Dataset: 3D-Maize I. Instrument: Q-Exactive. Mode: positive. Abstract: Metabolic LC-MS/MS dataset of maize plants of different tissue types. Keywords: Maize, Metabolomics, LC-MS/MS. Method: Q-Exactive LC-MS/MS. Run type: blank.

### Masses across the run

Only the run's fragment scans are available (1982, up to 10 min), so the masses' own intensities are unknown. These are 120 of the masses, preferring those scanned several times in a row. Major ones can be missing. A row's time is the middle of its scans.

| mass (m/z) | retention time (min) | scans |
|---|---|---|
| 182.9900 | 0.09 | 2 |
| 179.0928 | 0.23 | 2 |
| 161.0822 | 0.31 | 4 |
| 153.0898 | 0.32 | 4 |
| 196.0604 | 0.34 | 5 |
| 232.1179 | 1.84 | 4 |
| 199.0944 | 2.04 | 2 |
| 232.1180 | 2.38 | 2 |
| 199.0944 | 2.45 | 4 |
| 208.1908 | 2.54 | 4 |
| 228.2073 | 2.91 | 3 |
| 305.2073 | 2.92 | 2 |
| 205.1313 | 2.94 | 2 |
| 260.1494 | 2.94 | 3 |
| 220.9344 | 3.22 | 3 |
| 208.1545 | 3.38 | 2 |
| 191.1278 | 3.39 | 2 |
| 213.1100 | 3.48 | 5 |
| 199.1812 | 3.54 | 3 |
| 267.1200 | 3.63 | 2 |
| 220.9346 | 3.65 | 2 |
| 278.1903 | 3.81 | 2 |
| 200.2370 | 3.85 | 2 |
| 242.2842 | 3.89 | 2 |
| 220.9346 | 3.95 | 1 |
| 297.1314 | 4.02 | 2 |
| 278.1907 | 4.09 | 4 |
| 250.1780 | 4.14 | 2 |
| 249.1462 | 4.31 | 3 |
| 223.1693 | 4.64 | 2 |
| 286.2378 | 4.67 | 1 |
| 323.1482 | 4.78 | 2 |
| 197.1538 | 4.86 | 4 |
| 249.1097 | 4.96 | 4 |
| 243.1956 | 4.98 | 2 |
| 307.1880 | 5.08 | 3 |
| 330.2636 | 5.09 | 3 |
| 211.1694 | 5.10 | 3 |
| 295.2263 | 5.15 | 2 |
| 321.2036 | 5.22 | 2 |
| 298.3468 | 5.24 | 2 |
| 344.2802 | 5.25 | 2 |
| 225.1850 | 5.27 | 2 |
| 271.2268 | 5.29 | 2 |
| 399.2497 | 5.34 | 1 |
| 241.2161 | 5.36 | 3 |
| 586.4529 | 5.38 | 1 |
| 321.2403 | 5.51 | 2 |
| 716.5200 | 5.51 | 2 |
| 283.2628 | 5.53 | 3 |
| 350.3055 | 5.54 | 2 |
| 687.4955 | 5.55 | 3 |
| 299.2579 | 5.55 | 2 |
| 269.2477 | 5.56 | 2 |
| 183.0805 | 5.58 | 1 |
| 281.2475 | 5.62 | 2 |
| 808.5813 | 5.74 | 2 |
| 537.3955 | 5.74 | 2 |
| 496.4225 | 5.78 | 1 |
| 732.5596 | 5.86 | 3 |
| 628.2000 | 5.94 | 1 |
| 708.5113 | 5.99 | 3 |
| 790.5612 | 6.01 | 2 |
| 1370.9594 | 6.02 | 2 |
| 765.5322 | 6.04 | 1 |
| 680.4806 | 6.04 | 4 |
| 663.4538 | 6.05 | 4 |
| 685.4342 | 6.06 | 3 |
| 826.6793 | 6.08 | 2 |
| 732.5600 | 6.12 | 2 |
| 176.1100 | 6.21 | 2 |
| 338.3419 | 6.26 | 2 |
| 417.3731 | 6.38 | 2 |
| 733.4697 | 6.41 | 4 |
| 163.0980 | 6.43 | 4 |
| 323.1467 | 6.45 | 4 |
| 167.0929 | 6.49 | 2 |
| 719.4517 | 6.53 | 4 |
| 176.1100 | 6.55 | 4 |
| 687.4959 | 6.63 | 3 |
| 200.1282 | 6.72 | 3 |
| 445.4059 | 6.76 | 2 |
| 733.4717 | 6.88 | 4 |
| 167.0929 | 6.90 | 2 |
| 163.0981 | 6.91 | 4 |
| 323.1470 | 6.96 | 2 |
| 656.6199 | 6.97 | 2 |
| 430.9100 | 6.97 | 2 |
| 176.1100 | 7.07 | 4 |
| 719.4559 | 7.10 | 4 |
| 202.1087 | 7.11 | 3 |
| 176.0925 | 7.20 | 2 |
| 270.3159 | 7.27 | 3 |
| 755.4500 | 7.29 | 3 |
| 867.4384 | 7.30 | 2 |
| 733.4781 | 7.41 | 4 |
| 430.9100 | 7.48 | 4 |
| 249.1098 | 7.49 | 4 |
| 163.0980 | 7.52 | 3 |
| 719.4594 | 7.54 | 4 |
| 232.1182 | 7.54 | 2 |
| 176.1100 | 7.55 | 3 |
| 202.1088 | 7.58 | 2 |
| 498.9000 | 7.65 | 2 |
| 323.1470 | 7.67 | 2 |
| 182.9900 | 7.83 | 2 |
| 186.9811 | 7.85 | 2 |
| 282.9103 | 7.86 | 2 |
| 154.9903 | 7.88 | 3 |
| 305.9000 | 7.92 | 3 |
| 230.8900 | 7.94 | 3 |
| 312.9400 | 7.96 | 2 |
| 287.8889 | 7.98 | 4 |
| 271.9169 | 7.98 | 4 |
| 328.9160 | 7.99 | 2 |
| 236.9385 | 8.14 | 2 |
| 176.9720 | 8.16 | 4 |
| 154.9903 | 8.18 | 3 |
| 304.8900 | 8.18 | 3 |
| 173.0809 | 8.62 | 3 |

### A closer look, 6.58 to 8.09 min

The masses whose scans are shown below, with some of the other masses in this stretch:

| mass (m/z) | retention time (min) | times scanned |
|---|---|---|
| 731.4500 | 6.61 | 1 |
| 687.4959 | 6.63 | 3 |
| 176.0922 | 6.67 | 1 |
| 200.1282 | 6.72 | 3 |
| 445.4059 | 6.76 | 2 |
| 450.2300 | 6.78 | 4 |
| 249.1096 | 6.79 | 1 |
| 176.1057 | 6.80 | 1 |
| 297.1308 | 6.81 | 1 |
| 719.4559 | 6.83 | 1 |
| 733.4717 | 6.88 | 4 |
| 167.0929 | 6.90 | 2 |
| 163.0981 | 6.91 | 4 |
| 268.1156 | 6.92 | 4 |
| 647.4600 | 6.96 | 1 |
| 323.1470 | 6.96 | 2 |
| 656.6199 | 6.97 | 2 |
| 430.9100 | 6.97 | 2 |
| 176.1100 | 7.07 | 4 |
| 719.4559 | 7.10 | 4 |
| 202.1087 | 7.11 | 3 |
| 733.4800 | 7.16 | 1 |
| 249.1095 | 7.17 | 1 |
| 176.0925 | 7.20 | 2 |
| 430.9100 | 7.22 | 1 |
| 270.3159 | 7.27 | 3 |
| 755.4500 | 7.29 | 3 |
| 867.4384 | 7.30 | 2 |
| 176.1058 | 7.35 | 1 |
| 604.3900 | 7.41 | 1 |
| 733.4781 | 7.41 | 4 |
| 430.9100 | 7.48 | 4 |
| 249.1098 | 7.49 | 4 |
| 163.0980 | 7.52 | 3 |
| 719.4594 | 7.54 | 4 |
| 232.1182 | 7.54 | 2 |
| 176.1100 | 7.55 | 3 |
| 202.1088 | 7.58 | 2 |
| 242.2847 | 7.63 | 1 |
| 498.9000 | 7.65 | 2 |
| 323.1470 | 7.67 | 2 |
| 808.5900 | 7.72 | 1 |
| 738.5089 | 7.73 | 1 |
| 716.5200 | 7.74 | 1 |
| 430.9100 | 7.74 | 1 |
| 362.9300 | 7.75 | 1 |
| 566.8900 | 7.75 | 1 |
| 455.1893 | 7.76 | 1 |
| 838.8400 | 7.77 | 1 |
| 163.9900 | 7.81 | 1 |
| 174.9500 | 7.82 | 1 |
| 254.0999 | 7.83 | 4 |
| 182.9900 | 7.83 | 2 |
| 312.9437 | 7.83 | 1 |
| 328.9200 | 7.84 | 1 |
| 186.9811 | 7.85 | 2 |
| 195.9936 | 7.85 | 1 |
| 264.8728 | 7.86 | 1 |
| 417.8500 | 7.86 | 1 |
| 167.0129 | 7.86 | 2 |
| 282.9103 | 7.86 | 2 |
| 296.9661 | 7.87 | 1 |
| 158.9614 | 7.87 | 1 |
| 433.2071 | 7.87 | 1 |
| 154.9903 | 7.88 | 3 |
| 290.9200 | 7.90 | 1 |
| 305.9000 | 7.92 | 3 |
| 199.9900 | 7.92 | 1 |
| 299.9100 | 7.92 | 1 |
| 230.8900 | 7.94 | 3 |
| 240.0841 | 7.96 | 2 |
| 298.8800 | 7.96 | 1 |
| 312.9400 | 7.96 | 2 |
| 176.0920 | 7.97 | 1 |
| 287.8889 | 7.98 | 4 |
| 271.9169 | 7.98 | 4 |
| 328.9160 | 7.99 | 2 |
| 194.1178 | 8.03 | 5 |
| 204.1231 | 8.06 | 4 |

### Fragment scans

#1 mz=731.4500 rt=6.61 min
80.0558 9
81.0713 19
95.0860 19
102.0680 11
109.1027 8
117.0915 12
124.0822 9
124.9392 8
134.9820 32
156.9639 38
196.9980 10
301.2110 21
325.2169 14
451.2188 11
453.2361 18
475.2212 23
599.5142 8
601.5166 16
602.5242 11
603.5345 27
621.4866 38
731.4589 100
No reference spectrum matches. No formula scored well. Fragments with one fitting formula: 117.0915 C6H13O2+, 95.0860 C7H11+.

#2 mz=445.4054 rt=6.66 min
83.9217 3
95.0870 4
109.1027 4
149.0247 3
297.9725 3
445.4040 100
Best ion formula, uncertain: C30H53O2+. This scan alone may not settle the call.

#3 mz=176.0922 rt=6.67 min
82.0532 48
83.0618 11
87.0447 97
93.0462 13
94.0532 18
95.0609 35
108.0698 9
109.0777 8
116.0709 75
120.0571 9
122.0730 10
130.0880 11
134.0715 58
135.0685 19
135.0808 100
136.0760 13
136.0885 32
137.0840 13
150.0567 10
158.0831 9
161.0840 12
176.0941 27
Ion C7H14NO4+, likely [M+H]+ of C7H13NO4; structure open. Much of the strong signal is not assigned to this ion.

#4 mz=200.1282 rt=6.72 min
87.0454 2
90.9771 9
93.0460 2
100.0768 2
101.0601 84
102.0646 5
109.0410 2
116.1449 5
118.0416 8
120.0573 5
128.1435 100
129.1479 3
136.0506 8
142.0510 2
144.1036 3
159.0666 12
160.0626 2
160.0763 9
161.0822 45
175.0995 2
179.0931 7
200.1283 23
Best ion formula, uncertain: C10H18NO3+. Estimated probability 0.51.
Peaks:
  m/z 200.1283 C10H18NO3+ precursor
  m/z 128.1435 C8H18N+ (loss of C2O3)
  m/z 101.0601 C5H9O2+ (loss of C5H9NO)

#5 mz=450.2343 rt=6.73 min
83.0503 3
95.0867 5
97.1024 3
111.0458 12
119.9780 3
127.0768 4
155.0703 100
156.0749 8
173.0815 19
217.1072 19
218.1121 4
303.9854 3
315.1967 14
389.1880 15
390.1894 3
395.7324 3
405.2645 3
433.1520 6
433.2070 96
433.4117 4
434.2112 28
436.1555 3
Best ion formula, uncertain: C20H36NO10+. Another ion of the same compound would help confirm this. Estimated probability 0.65.
Peaks:
  m/z 433.2070 C20H33O10+ (loss of NH3)
  m/z 217.1072 C10H17O5+
  m/z 173.0815 C8H13O4+
  m/z 155.0703 C8H11O3+
  m/z 127.0768 C7H11O2+
  m/z 95.0867 C7H11+

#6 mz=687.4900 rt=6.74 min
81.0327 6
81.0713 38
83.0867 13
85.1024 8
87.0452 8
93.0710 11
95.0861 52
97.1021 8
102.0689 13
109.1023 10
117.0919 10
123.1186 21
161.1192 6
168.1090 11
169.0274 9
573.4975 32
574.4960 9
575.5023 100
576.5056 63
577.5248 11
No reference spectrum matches. No formula scored well. Fragments with one fitting formula: 117.0919 C6H13O2+, 109.1023 C8H13+, 97.1021 C7H13+, 95.0861 C7H11+, 93.0710 C7H9+.

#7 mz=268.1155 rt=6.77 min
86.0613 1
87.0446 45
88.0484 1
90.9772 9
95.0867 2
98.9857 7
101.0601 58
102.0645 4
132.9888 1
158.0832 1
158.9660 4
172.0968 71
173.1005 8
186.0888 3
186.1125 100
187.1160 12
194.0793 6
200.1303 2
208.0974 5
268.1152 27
Ion C11H19NNaO5+, likely [M+Na]+ of C11H19NO5; structure open. Estimated probability 0.81. Class: Carboxylic acids and derivatives. Another ion of the same compound would help confirm this.
Peaks:
  m/z 268.1152 C11H19NNaO5+ precursor
  m/z 208.0974 C11H14NO3+
  m/z 194.0793 C8H13NNaO3+ (loss of C3H6O2)
  m/z 186.1125 C9H16NO3+ (loss of C2H3NaO2)
  m/z 172.0968 C8H14NO3+ (loss of C3H5NaO2)
  m/z 101.0601 C5H9O2+
  m/z 87.0446 C4H7O2+

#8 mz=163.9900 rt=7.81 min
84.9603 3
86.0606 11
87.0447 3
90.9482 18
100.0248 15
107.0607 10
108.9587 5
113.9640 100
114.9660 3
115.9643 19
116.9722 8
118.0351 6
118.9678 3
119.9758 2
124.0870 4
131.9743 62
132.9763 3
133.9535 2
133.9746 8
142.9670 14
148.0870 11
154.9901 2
Reads as inorganic or metal-containing ion. Estimated probability 0.80.

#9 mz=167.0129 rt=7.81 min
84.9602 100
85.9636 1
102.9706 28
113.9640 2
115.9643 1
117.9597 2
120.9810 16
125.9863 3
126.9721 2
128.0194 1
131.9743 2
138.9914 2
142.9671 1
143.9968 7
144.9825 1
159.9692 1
Reads as inorganic or metal-containing ion. Estimated probability 0.80.

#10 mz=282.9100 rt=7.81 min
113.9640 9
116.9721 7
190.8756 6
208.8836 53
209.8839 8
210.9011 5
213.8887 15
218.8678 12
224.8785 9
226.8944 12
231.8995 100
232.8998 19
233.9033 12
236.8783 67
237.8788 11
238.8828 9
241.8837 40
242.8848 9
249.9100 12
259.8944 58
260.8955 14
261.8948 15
Reads as inorganic or metal-containing ion. Estimated probability 0.80.

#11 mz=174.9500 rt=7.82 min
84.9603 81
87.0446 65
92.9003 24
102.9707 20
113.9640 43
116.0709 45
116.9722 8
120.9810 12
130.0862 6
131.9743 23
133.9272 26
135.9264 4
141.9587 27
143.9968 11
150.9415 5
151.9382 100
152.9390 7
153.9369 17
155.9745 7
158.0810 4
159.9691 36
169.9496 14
Reads as inorganic or metal-containing ion. Estimated probability 0.80.

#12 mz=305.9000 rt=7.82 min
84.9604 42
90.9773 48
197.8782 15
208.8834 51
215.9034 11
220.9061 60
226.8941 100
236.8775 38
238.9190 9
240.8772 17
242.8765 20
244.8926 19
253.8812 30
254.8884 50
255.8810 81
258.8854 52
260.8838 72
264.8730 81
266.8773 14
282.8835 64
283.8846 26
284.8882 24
Reads as inorganic or metal-containing ion. Estimated probability 0.80.

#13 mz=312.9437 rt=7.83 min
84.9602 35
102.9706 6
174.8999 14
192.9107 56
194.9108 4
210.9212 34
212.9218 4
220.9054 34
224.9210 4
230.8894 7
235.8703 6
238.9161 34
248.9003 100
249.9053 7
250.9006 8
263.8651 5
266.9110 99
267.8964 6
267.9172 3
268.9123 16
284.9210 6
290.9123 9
Reads as inorganic or metal-containing ion. Estimated probability 0.80.

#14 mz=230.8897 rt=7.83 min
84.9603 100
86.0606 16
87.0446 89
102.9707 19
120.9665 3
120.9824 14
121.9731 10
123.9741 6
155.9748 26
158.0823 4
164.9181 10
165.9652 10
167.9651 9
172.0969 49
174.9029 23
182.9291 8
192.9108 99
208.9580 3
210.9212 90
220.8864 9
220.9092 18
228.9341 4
Reads as inorganic or metal-containing ion. Estimated probability 0.80.

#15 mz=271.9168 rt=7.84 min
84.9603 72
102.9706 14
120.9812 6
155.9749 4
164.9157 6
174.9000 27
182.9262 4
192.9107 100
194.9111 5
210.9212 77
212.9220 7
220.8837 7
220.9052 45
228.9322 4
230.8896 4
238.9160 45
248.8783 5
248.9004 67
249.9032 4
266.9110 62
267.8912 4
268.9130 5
Reads as inorganic or metal-containing ion. Estimated probability 0.80.

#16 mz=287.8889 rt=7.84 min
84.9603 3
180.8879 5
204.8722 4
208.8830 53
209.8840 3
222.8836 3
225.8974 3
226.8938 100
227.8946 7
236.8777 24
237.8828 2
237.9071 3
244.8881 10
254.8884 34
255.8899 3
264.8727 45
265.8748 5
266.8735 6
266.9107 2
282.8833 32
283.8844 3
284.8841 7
Reads as inorganic or metal-containing ion. Estimated probability 0.80.

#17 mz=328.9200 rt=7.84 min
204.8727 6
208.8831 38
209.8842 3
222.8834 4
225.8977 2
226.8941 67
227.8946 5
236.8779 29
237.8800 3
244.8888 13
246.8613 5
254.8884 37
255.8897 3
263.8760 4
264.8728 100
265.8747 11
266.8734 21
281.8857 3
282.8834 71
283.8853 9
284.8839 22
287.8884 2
Reads as inorganic or metal-containing ion. Estimated probability 0.80.

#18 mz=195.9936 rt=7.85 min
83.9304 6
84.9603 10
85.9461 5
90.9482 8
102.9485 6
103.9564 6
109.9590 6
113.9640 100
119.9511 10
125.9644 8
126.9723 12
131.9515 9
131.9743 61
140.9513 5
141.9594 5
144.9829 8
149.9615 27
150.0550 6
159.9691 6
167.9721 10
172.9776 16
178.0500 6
Reads as inorganic or metal-containing ion. Estimated probability 0.80.

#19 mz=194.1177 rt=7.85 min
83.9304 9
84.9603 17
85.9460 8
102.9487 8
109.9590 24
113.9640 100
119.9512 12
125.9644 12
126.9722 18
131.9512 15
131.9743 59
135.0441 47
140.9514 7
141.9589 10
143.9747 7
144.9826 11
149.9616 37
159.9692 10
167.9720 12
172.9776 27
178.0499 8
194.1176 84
Best ion formula, uncertain: C11H16NO2+. Much of the strong signal is not assigned to this ion.

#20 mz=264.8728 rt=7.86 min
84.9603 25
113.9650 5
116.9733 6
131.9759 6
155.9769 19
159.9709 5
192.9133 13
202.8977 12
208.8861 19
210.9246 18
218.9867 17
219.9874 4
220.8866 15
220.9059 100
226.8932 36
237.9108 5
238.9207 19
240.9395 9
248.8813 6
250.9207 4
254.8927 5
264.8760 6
Reads as inorganic or metal-containing ion. Estimated probability 0.80.

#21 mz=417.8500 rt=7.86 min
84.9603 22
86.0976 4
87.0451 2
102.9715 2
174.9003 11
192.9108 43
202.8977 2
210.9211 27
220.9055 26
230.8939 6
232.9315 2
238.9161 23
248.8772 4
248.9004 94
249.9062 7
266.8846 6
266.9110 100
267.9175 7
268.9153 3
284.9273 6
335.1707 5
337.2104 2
Reads as inorganic or metal-containing ion. Estimated probability 0.80.

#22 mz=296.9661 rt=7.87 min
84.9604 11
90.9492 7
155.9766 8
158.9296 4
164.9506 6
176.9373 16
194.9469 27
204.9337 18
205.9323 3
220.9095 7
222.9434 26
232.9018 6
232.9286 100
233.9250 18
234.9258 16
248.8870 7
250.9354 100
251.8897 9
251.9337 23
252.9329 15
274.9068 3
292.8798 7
Reads as inorganic or metal-containing ion. Estimated probability 0.80.

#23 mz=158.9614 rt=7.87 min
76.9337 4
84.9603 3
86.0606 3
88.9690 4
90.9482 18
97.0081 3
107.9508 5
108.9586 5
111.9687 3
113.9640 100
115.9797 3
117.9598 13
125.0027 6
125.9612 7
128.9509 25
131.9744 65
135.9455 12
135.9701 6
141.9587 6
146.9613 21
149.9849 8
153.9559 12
Reads as salt cluster ion. Estimated probability 0.80.

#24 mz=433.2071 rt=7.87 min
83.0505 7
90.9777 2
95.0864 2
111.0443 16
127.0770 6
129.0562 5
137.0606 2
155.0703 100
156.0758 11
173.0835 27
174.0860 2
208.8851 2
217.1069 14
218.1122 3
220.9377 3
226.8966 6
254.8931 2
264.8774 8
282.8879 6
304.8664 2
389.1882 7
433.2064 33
[2M+H]+ of C10H16O5; best candidate, uncertain: Lactone G (AA-DEG), O=C1CCCCC(=O)OCCOCCO1. Another ion of the same compound would help confirm this. Estimated probability 0.55.
Peaks:
  m/z 433.2064 C20H33O10+ precursor
  m/z 155.0703 C8H11O3+
  m/z 111.0443 C6H7O2+

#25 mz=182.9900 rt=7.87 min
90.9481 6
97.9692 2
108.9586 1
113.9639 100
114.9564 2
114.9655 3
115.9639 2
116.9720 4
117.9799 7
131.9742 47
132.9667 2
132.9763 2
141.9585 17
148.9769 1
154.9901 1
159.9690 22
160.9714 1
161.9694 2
Reads as inorganic or metal-containing ion. Estimated probability 0.80.

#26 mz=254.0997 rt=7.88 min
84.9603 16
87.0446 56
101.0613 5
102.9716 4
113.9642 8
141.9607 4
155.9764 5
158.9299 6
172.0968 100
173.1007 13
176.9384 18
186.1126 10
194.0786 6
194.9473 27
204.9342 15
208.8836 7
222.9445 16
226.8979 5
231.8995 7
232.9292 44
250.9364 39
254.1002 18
[M+Na]+ of C10H17NO5; best candidate, uncertain: 2-[acetyl(2-acetyloxyethyl)amino]ethyl acetate, CC(=O)OCCN(CCOC(C)=O)C(C)=O.

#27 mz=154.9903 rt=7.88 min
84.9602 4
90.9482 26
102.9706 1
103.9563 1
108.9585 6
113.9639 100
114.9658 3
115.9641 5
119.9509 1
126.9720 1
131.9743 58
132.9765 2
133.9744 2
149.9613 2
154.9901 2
Reads as inorganic or metal-containing ion. Estimated probability 0.80.

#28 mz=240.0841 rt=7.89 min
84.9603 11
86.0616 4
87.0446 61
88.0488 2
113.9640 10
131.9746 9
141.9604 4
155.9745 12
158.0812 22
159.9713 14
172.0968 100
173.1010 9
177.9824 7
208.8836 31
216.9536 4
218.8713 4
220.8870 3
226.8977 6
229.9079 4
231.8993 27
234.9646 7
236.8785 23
Best ion formula, uncertain: C9H15NNaO5+. Another ion of the same compound would help confirm this. Estimated probability 0.73.
Peaks:
  m/z 172.0968 C8H14NO3+ (loss of CHNaO2)
  m/z 158.0812 C7H12NO3+ (loss of C2H3NaO2)
  m/z 87.0446 C4H7O2+

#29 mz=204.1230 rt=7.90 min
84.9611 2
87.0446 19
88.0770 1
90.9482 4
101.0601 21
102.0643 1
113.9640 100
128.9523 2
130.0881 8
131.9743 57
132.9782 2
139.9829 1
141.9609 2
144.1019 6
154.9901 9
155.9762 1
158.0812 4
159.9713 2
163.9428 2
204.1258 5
Composition C9H18NO4+; not identified further. This scan alone may not settle the call. Much of the strong signal is not assigned to this ion.

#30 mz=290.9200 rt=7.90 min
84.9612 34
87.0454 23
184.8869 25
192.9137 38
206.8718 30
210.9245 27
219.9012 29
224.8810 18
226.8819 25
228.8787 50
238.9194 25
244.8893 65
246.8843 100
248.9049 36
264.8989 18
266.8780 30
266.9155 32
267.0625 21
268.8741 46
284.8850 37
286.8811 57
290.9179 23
Reads as inorganic or metal-containing ion. Estimated probability 0.80.

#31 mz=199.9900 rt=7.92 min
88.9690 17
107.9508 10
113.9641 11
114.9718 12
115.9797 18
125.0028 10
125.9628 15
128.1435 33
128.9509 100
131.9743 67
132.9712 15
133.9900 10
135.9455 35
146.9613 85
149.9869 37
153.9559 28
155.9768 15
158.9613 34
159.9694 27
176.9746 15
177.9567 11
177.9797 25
Reads as inorganic or metal-containing ion. Estimated probability 0.80.

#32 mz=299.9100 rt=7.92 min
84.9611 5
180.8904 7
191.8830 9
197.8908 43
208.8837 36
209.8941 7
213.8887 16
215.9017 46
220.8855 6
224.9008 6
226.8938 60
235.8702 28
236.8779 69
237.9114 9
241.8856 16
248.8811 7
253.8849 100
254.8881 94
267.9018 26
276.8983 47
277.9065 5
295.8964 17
Reads as inorganic or metal-containing ion. Estimated probability 0.80.

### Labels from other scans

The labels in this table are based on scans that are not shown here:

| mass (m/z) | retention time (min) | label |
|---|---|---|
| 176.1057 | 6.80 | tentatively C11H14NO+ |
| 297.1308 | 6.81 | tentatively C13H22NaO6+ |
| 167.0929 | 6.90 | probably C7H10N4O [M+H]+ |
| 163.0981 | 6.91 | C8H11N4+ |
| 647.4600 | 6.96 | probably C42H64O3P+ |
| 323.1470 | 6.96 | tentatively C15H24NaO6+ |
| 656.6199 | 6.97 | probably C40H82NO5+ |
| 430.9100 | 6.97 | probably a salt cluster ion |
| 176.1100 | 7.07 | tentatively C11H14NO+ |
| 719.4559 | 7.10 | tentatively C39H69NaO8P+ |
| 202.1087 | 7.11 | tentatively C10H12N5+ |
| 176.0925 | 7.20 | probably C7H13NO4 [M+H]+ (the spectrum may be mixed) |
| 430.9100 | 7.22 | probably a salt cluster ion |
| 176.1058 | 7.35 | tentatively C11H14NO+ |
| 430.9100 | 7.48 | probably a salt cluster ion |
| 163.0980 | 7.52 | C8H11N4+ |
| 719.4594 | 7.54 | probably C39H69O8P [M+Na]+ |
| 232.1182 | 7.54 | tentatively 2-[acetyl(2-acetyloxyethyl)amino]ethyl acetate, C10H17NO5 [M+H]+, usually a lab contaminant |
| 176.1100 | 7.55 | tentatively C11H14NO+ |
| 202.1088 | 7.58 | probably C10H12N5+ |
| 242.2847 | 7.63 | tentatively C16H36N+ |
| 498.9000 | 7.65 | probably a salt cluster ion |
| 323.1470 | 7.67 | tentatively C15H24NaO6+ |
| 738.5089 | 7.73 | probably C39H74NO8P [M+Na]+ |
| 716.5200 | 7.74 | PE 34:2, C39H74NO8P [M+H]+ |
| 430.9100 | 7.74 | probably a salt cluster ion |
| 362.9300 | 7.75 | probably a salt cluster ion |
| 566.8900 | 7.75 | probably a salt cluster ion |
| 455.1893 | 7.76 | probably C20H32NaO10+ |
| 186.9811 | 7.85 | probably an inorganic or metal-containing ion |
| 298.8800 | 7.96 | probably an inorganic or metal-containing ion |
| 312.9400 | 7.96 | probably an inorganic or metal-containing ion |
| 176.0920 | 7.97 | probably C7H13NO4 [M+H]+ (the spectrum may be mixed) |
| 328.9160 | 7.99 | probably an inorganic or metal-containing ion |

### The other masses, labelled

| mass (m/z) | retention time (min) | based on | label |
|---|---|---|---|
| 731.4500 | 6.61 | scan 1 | unlabelled |
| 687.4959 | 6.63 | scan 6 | unlabelled |
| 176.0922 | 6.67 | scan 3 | probably C7H13NO4 [M+H]+ (the spectrum may be mixed) |
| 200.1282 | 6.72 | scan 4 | tentatively C10H18NO3+ |
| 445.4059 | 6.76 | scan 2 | tentatively C30H53O2+ |
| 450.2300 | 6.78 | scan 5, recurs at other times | tentatively C20H36NO10+ (perhaps background, or a peak's tail) |
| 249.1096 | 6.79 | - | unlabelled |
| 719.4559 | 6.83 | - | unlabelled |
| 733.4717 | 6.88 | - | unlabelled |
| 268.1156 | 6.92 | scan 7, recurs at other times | probably C11H19NO5 [M+Na]+ (perhaps background, or a peak's tail) |
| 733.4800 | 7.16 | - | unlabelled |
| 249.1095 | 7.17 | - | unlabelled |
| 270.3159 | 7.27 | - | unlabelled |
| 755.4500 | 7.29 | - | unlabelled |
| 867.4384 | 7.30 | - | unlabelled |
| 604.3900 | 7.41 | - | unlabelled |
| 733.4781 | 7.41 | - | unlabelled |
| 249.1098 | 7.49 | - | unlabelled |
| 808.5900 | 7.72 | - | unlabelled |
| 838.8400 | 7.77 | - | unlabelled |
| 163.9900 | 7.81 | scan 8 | probably an inorganic or metal-containing ion |
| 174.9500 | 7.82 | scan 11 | probably an inorganic or metal-containing ion |
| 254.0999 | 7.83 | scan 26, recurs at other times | tentatively 2-[acetyl(2-acetyloxyethyl)amino]ethyl acetate, C10H17NO5 [M+Na]+, usually a lab contaminant (perhaps background, or a peak's tail) |
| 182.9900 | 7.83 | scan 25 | probably an inorganic or metal-containing ion |
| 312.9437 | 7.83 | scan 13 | probably an inorganic or metal-containing ion |
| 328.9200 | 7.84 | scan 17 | probably an inorganic or metal-containing ion |
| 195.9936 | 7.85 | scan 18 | probably an inorganic or metal-containing ion |
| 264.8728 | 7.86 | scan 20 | probably an inorganic or metal-containing ion |
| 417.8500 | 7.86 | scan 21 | probably an inorganic or metal-containing ion |
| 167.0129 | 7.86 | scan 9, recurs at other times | probably an inorganic or metal-containing ion (perhaps background, or a peak's tail) |
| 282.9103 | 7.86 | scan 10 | probably an inorganic or metal-containing ion |
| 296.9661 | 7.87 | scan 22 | probably an inorganic or metal-containing ion |
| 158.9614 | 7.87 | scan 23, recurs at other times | probably a salt cluster ion (perhaps background, or a peak's tail) |
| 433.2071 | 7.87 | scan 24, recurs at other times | tentatively Lactone G (AA-DEG), C10H16O5 [2M+H]+, usually a lab contaminant (perhaps background, or a peak's tail) |
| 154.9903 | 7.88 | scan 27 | probably an inorganic or metal-containing ion |
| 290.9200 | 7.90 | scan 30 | probably an inorganic or metal-containing ion |
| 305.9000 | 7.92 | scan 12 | probably an inorganic or metal-containing ion |
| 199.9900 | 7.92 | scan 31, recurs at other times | probably an inorganic or metal-containing ion (perhaps background, or a peak's tail) |
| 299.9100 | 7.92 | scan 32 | probably an inorganic or metal-containing ion |
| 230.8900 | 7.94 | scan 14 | probably an inorganic or metal-containing ion |
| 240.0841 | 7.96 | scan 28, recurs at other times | tentatively C9H15NNaO5+ (perhaps background, or a peak's tail) |
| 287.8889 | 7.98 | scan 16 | probably an inorganic or metal-containing ion |
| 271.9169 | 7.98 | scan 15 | probably an inorganic or metal-containing ion |
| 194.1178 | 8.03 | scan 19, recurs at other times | tentatively C11H16NO2+ (the spectrum may be mixed) (perhaps background, or a peak's tail) |
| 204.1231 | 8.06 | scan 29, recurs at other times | probably C9H18NO4+ (the spectrum may be mixed) (perhaps background, or a peak's tail) |